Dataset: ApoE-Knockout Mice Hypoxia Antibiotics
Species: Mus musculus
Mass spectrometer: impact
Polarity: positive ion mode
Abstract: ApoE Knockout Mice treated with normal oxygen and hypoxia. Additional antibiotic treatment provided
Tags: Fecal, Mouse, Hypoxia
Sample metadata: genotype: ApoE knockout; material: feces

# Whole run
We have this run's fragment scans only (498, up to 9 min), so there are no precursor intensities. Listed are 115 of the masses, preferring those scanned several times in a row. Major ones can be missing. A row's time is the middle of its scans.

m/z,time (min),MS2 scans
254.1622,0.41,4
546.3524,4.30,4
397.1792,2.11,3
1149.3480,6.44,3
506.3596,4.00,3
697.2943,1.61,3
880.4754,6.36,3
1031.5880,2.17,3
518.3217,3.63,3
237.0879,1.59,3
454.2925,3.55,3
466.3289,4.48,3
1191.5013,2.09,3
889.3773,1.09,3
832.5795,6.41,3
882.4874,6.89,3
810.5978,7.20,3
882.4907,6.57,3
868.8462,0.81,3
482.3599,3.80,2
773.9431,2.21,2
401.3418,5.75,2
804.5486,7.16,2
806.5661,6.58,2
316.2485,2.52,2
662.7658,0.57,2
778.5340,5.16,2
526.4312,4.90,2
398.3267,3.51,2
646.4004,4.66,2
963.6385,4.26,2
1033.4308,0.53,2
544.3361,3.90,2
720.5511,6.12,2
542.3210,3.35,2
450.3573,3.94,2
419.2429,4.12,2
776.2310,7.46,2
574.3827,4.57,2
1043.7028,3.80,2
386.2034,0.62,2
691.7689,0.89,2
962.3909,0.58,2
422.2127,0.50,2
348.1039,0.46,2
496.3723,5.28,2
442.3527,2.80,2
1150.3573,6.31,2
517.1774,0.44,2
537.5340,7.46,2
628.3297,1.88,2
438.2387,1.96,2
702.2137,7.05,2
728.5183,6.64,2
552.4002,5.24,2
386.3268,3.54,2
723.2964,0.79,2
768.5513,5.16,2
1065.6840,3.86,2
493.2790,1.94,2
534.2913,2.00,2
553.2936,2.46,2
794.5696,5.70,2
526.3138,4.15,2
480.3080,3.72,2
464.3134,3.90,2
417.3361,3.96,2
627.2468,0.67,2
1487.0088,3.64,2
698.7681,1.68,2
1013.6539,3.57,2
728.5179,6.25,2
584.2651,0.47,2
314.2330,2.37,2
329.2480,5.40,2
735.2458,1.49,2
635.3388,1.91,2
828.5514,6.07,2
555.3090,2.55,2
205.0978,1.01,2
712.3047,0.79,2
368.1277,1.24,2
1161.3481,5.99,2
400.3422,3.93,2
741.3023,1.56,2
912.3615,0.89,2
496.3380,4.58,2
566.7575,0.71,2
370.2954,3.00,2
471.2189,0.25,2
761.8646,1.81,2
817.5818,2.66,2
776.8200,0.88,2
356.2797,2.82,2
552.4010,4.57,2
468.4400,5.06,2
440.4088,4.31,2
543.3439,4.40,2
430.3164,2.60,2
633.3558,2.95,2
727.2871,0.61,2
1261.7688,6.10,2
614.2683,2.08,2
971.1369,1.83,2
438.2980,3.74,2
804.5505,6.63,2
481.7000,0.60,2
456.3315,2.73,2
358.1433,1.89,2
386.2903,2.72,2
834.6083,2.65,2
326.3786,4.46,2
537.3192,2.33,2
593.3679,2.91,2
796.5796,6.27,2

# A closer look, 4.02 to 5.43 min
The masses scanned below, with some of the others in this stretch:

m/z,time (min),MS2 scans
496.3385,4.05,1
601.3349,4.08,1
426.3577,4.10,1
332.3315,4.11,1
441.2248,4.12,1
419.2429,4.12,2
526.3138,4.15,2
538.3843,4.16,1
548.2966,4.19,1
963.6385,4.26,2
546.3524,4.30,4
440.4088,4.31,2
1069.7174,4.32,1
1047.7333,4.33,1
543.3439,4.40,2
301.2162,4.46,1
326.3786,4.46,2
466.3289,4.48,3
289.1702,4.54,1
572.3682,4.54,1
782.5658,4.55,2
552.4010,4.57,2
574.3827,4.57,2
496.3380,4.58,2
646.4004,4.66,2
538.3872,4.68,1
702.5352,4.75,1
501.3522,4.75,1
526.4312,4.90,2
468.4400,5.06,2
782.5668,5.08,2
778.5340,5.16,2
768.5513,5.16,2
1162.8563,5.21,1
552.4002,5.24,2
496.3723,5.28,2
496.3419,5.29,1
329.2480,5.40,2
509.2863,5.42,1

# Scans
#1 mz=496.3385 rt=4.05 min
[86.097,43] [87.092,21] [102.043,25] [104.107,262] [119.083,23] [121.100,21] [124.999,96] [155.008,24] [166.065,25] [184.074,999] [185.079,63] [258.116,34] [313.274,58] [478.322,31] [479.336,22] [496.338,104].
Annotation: Level 3: LPC 16:0 | C24H50NO7P | [M+H]+. The spectrum gives chain length, not branching or attachment site.
Peaks:
  m/z 496.338 C24H51NO7P+ (precursor)
  m/z 313.274 C19H37O3+
  m/z 184.074 C5H15NO4P+
  m/z 124.999 C2H6O4P+
  m/z 104.107 C5H14NO+

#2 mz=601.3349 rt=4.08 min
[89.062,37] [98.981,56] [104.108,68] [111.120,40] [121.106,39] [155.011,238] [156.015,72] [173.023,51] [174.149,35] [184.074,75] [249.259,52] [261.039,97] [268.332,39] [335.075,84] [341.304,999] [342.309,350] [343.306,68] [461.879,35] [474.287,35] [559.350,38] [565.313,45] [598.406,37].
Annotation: Likely the lipid LPI 18:0 (C27H53O12P, [M+H]+). A better scan would help confirm this. (p = 0.71).
Peaks:
  m/z 565.313 C27H50O10P+ loss of 2 H2O
  m/z 341.304 C21H41O3+
  m/z 335.075 C9H20O11P+
  m/z 261.039 C13H9O6+
  m/z 155.011 C3H8O5P+

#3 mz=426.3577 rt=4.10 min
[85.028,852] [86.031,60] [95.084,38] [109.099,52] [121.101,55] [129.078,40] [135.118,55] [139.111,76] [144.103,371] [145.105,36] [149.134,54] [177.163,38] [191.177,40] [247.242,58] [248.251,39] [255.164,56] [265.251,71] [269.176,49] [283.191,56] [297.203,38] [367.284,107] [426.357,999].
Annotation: Level 3: CAR 18:1 | C25H47NO4 | [M+H]+.
Peaks:
  m/z 426.357 C25H48NO4+ (precursor)
  m/z 367.284 C22H39O4+ loss of C3H9N
  m/z 283.191 C16H27O4+
  m/z 269.176 C15H25O4+
  m/z 247.242 C18H31+
  m/z 177.163 C13H21+
  m/z 144.103 C7H14NO2+
  m/z 139.111 C9H15O+
  m/z 135.118 C10H15+
  m/z 121.101 C9H13+
  m/z 85.028 C4H5O2+

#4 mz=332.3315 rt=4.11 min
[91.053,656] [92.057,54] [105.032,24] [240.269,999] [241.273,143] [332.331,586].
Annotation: Ion formula C23H42N+; adduct and structure open. A better scan would help confirm this. (p = 0.97).
Peaks:
  m/z 332.331 C23H42N+ (precursor)
  m/z 240.269 C16H34N+ loss of C7H8
  m/z 91.053 C7H7+

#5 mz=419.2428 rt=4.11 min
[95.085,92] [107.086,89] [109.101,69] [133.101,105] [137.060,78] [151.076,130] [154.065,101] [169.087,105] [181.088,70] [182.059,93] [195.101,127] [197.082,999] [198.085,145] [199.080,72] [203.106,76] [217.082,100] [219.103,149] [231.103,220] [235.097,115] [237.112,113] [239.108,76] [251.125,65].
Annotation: Ion formula C24H35O6+; adduct and structure open. (p = 0.99).
Peaks:
  m/z 237.112 C13H17O4+
  m/z 235.097 C13H15O4+
  m/z 219.103 C13H15O3+
  m/z 203.106 C13H15O2+
  m/z 197.082 C10H13O4+
  m/z 195.101 C11H15O3+
  m/z 169.087 C9H13O3+
  m/z 151.076 C9H11O2+
  m/z 137.060 C8H9O2+
  m/z 133.101 C10H13+
  m/z 109.101 C8H13+
  m/z 107.086 C8H11+
  m/z 95.085 C7H11+

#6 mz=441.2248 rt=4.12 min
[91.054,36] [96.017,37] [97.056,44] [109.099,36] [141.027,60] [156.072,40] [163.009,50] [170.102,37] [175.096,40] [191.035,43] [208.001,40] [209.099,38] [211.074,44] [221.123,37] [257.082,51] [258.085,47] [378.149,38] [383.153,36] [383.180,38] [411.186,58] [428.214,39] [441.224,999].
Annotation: Ion formula probably C24H34NaO6+. A better scan would help confirm this.

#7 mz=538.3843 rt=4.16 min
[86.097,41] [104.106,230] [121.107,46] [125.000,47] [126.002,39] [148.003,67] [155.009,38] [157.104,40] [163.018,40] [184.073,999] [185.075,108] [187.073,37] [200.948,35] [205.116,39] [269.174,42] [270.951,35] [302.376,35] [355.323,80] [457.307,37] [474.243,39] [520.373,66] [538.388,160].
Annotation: Lipid: LPC 19:0 (C27H56NO7P, [M+H]+).
Peaks:
  m/z 538.388 C27H57NO7P+ (precursor)
  m/z 269.174 C15H25O4+
  m/z 184.073 C5H15NO4P+
  m/z 125.000 C2H6O4P+
  m/z 104.106 C5H14NO+
  m/z 86.097 C5H12N+

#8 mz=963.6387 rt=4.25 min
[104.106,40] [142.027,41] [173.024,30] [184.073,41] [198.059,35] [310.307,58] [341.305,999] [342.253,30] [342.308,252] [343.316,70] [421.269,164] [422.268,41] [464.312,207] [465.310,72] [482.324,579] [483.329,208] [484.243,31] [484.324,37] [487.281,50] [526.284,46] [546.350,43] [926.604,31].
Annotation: Ion formula C46H97N2O14P2+; adduct and structure open. (p = 0.95).
Peaks:
  m/z 464.312 C23H47NO6P+
  m/z 341.305 C21H41O3+
  m/z 184.073 C5H15NO4P+
  m/z 142.027 C2H9NO4P+
  m/z 104.106 C5H14NO+

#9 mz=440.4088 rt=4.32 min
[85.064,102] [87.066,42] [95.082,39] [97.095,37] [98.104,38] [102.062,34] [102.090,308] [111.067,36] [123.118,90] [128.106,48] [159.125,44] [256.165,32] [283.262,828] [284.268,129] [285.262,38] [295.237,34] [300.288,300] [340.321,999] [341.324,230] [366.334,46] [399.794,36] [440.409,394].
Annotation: Likely formula C27H53NO3 ([M+H]+, ion C27H54NO3+). (p = 0.92).
Candidates for C27H53NO3 [M+H]+, with the chance of each:
  CCCCCCCCCCCCCCCC(=O)OCCN1C(C)(C)CC(O)CC1(C)C (in silico), p=20%
  none of these, p=80%
Peaks:
  m/z 440.409 C27H54NO3+ (precursor)
  m/z 340.321 C21H42NO2+
  m/z 300.288 C18H38NO2+
  m/z 283.262 C18H35O2+
  m/z 128.106 C7H14NO+
  m/z 123.118 C9H15+
  m/z 85.064 C5H9O+

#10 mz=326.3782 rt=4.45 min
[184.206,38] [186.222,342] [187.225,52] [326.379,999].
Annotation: [M]+ of C22H48N: Didecyl-dimethylammonium, CCCCCCCCCC[N+](C)(C)CCCCCCCCCC, or an isomer much like it. (p = 0.95).
Candidates for C22H48N [M]+, with the chance of each:
  Didecyl-dimethylammonium, CCCCCCCCCC[N+](C)(C)CCCCCCCCCC, p=48%
  none of these, p=52%
Peaks:
  m/z 326.379 C22H48N+ (precursor)
  m/z 186.222 C12H28N+
  m/z 184.206 C12H26N+

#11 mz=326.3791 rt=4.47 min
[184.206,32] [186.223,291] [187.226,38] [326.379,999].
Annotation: Ion formula C22H48N+; adduct and structure open. A better scan would help confirm this.

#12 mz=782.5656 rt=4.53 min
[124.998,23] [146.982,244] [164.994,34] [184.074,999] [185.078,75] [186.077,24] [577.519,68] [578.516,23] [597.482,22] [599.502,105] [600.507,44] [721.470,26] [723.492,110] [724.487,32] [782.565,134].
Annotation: Ion formula C42H82NNaO8P+; adduct and structure open. (p = 0.97).
Peaks:
  m/z 782.565 C42H82NNaO8P+ (precursor)
  m/z 723.492 C39H73NaO8P+ loss of C3H9N
  m/z 146.982 C2H5NaO4P+

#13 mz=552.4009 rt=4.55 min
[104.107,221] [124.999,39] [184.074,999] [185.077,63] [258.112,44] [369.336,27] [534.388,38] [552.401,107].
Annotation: Fragments are those of a lysophosphatidylcholine. Mass fits LPC 20:0, C28H58NO7P, as [M+H]+.
Peaks:
  m/z 552.401 C28H59NO7P+ (precursor)
  m/z 104.107 C5H14NO+

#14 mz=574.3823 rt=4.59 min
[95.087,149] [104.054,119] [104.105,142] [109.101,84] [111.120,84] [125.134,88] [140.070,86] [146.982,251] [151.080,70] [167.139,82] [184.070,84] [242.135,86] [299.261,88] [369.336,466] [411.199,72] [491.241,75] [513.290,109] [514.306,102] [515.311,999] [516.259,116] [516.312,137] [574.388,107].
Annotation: Appears at about the same time as scan 13, and the two masses fit one molecule, C28H58NO7P, as [M+H]+ there and [M+Na]+ here. That would make the ion C28H58NNaO7P+.
Peaks:
  m/z 574.388 C28H58NNaO7P+ (precursor)
  m/z 515.311 C25H49NaO7P+ loss of C3H9N
  m/z 369.336 C23H45O3+
  m/z 242.135 C10H21NNaO4+
  m/z 146.982 C2H5NaO4P+
  m/z 140.070 C7H10NO2+
  m/z 109.101 C8H13+

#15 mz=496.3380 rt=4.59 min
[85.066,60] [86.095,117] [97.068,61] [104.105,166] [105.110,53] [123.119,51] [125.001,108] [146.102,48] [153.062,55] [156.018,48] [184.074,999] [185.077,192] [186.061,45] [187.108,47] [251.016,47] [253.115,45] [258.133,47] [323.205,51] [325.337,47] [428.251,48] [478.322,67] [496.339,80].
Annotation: Ion formula C24H51NO7P+; adduct and structure open. (p = 1.00). Class: Glycerophospholipids.
Peaks:
  m/z 496.339 C24H51NO7P+ (precursor)
  m/z 184.074 C5H15NO4P+
  m/z 125.001 C2H6O4P+
  m/z 86.095 C5H12N+
  m/z 85.066 C5H9O+

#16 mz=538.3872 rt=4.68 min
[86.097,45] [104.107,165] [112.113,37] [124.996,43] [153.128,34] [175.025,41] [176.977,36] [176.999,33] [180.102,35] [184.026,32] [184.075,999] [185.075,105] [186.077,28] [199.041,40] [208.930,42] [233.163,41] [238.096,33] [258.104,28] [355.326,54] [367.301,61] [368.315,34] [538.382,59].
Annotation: Level 3: LPC 19:0 | C27H56NO7P | [M+H]+.
Peaks:
  m/z 538.382 C27H57NO7P+ (precursor)
  m/z 184.075 C12H10NO+
  m/z 104.107 C5H14NO+
  m/z 86.097 C5H12N+

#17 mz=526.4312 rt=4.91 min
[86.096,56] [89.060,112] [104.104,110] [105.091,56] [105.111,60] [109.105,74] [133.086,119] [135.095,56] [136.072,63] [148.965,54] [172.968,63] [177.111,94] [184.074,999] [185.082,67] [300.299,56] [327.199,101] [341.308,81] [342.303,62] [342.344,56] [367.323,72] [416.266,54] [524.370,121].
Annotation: Low-mass fragments fit 133.086 C6H13O3+, 105.091 C5H13O2+, 89.060 C4H9O2+, 86.096 C5H12N+.

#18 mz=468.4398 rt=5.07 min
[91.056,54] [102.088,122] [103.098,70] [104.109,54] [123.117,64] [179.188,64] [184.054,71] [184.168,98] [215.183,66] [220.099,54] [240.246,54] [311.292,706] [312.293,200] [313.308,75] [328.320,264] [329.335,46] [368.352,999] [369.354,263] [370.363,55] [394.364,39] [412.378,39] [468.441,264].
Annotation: Ion formula C29H58NO3+; adduct and structure open. A better scan would help confirm this.

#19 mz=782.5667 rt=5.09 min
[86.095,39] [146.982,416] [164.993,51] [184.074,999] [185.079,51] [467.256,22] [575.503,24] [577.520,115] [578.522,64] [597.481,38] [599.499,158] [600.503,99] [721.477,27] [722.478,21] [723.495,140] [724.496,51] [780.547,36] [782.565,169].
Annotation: Ion formula C42H82NNaO8P+; adduct and structure open. (p = 0.97). Class: Glycerophospholipids.
Peaks:
  m/z 782.565 C42H82NNaO8P+ (precursor)
  m/z 723.495 C39H73NaO8P+ loss of C3H9N
  m/z 599.499 C37H68NaO4+
  m/z 577.520 C37H69O4+
  m/z 146.982 C2H5NaO4P+

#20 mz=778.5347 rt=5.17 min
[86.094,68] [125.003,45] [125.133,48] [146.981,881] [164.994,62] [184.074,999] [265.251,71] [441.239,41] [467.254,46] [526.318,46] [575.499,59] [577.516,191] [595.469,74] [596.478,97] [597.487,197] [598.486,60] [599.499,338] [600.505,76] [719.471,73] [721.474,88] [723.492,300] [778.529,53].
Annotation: Lipid PC 36:6 (C44H76NO8P, [M+H]+); chains and positions are not fixed. A better scan would help confirm this. (p = 0.90).
Peaks:
  m/z 778.529 C44H77NO8P+ (precursor)
  m/z 723.492 C41H72O8P+ loss of C3H5N
  m/z 598.486 C38H64NO4+
  m/z 577.516 C37H69O4+
  m/z 467.254 C25H40O6P+
  m/z 441.239 C23H38O6P+
  m/z 184.074 C5H15NO4P+
  m/z 125.133 C9H17+

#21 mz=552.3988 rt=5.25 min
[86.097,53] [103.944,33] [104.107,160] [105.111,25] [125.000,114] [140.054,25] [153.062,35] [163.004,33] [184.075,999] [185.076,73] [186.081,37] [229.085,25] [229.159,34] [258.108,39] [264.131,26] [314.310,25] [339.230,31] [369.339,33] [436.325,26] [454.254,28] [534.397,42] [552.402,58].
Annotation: Level 3: LPC 20:0 | C28H58NO7P | [M+H]+.
Peaks:
  m/z 552.402 C28H59NO7P+ (precursor)
  m/z 125.000 C2H6O4P+
  m/z 104.107 C5H14NO+
  m/z 86.097 C5H12N+

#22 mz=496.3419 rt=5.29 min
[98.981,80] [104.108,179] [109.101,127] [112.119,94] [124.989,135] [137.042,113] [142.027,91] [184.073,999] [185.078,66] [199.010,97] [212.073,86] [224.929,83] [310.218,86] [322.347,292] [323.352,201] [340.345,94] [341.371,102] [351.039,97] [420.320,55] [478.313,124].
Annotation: [M+H]+ of LPC 16:0, C24H50NO7P (rule-based lipid annotation).
Peaks:
  m/z 322.347 C22H44N+
  m/z 184.073 C5H15NO4P+
  m/z 142.027 C2H9NO4P+
  m/z 109.101 C8H13+
  m/z 104.108 C5H14NO+

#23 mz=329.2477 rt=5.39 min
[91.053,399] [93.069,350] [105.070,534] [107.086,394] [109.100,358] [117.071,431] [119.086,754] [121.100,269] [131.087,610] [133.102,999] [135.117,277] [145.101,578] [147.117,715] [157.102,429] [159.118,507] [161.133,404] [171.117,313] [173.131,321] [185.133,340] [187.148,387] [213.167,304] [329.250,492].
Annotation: Ion formula C22H33O2+; adduct and structure open. (p = 1.00).
Peaks:
  m/z 329.250 C22H33O2+ (precursor)
  m/z 187.148 C14H19+
  m/z 185.133 C14H17+
  m/z 171.117 C13H15+
  m/z 161.133 C12H17+
  m/z 157.102 C12H13+
  m/z 147.117 C11H15+
  m/z 145.101 C11H13+
  m/z 135.117 C10H15+
  m/z 133.102 C10H13+
  m/z 121.100 C9H13+
  m/z 119.086 C9H11+
  m/z 107.086 C8H11+
  m/z 105.070 C8H9+
  m/z 93.069 C7H9+
  m/z 91.053 C7H7+

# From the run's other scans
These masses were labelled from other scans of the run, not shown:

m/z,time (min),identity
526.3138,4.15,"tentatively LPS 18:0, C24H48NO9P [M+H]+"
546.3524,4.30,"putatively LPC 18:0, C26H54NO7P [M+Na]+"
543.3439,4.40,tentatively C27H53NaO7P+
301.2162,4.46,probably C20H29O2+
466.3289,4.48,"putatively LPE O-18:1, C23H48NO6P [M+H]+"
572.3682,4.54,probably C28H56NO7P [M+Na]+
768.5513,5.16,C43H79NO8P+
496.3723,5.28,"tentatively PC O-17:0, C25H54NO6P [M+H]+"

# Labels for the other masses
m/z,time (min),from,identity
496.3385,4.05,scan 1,"LPC 16:0, C24H50NO7P [M+H]+"
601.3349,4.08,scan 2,"likely LPI 18:0, C27H53O12P [M+H]+"
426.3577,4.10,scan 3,"CAR 18:1, C25H47NO4 [M+H]+"
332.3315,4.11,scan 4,probably C23H42N+
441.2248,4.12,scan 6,tentatively C24H34NaO6+
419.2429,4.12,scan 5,C24H35O6+
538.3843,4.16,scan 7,"LPC 19:0, C27H56NO7P [M+H]+"
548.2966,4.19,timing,probably [M+Na]+ of the molecule that gives 526.3138 (tentatively LPS 18:0)
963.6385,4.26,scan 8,C46H97N2O14P2+
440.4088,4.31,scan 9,probably C27H53NO3 [M+H]+
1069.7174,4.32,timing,probably [2M+Na]+ of the molecule that gives 546.3524 (putatively LPC 18:0)
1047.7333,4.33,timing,probably [2M+H]+ of the molecule that gives 546.3524 (putatively LPC 18:0)
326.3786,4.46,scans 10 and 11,"Didecyl-dimethylammonium or an isomer, C22H48N [M]+, usually a lab contaminant"
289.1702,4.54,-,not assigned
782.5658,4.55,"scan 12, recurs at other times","C42H82NNaO8P+ (perhaps background, or a peak's tail)"
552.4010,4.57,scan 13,"LPC 20:0, C28H58NO7P [M+H]+"
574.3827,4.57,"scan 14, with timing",probably [M+Na]+ of the molecule that gives 552.4010 (LPC 20:0)
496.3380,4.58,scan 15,C24H51NO7P+
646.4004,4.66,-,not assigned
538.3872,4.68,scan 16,"LPC 19:0, C27H56NO7P [M+H]+"
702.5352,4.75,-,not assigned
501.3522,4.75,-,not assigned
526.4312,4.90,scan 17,not assigned
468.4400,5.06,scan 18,probably C29H58NO3+
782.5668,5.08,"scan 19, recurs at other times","C42H82NNaO8P+ (perhaps background, or a peak's tail)"
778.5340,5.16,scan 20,"likely PC 36:6, C44H76NO8P [M+H]+"
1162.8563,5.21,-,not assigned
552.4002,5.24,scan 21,"LPC 20:0, C28H58NO7P [M+H]+"
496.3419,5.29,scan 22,"LPC 16:0, C24H50NO7P [M+H]+"
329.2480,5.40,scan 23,C22H33O2+
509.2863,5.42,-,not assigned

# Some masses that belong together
- At 4.15 min, 2 masses probably come from one molecule, tentatively LPS 18:0 (C24H48NO9P): 526.3138 [M+H]+ and 548.2966 [M+Na]+.
- At 4.30 min, 3 masses probably come from one molecule, putatively LPC 18:0 (C26H54NO7P): 546.3524 [M+Na]+, 1047.7333 [2M+H]+ and 1069.7174 [2M+Na]+.
- At 4.57 min, 2 masses probably come from one molecule, LPC 20:0 (C28H58NO7P): 552.4010 [M+H]+ and 574.3827 [M+Na]+.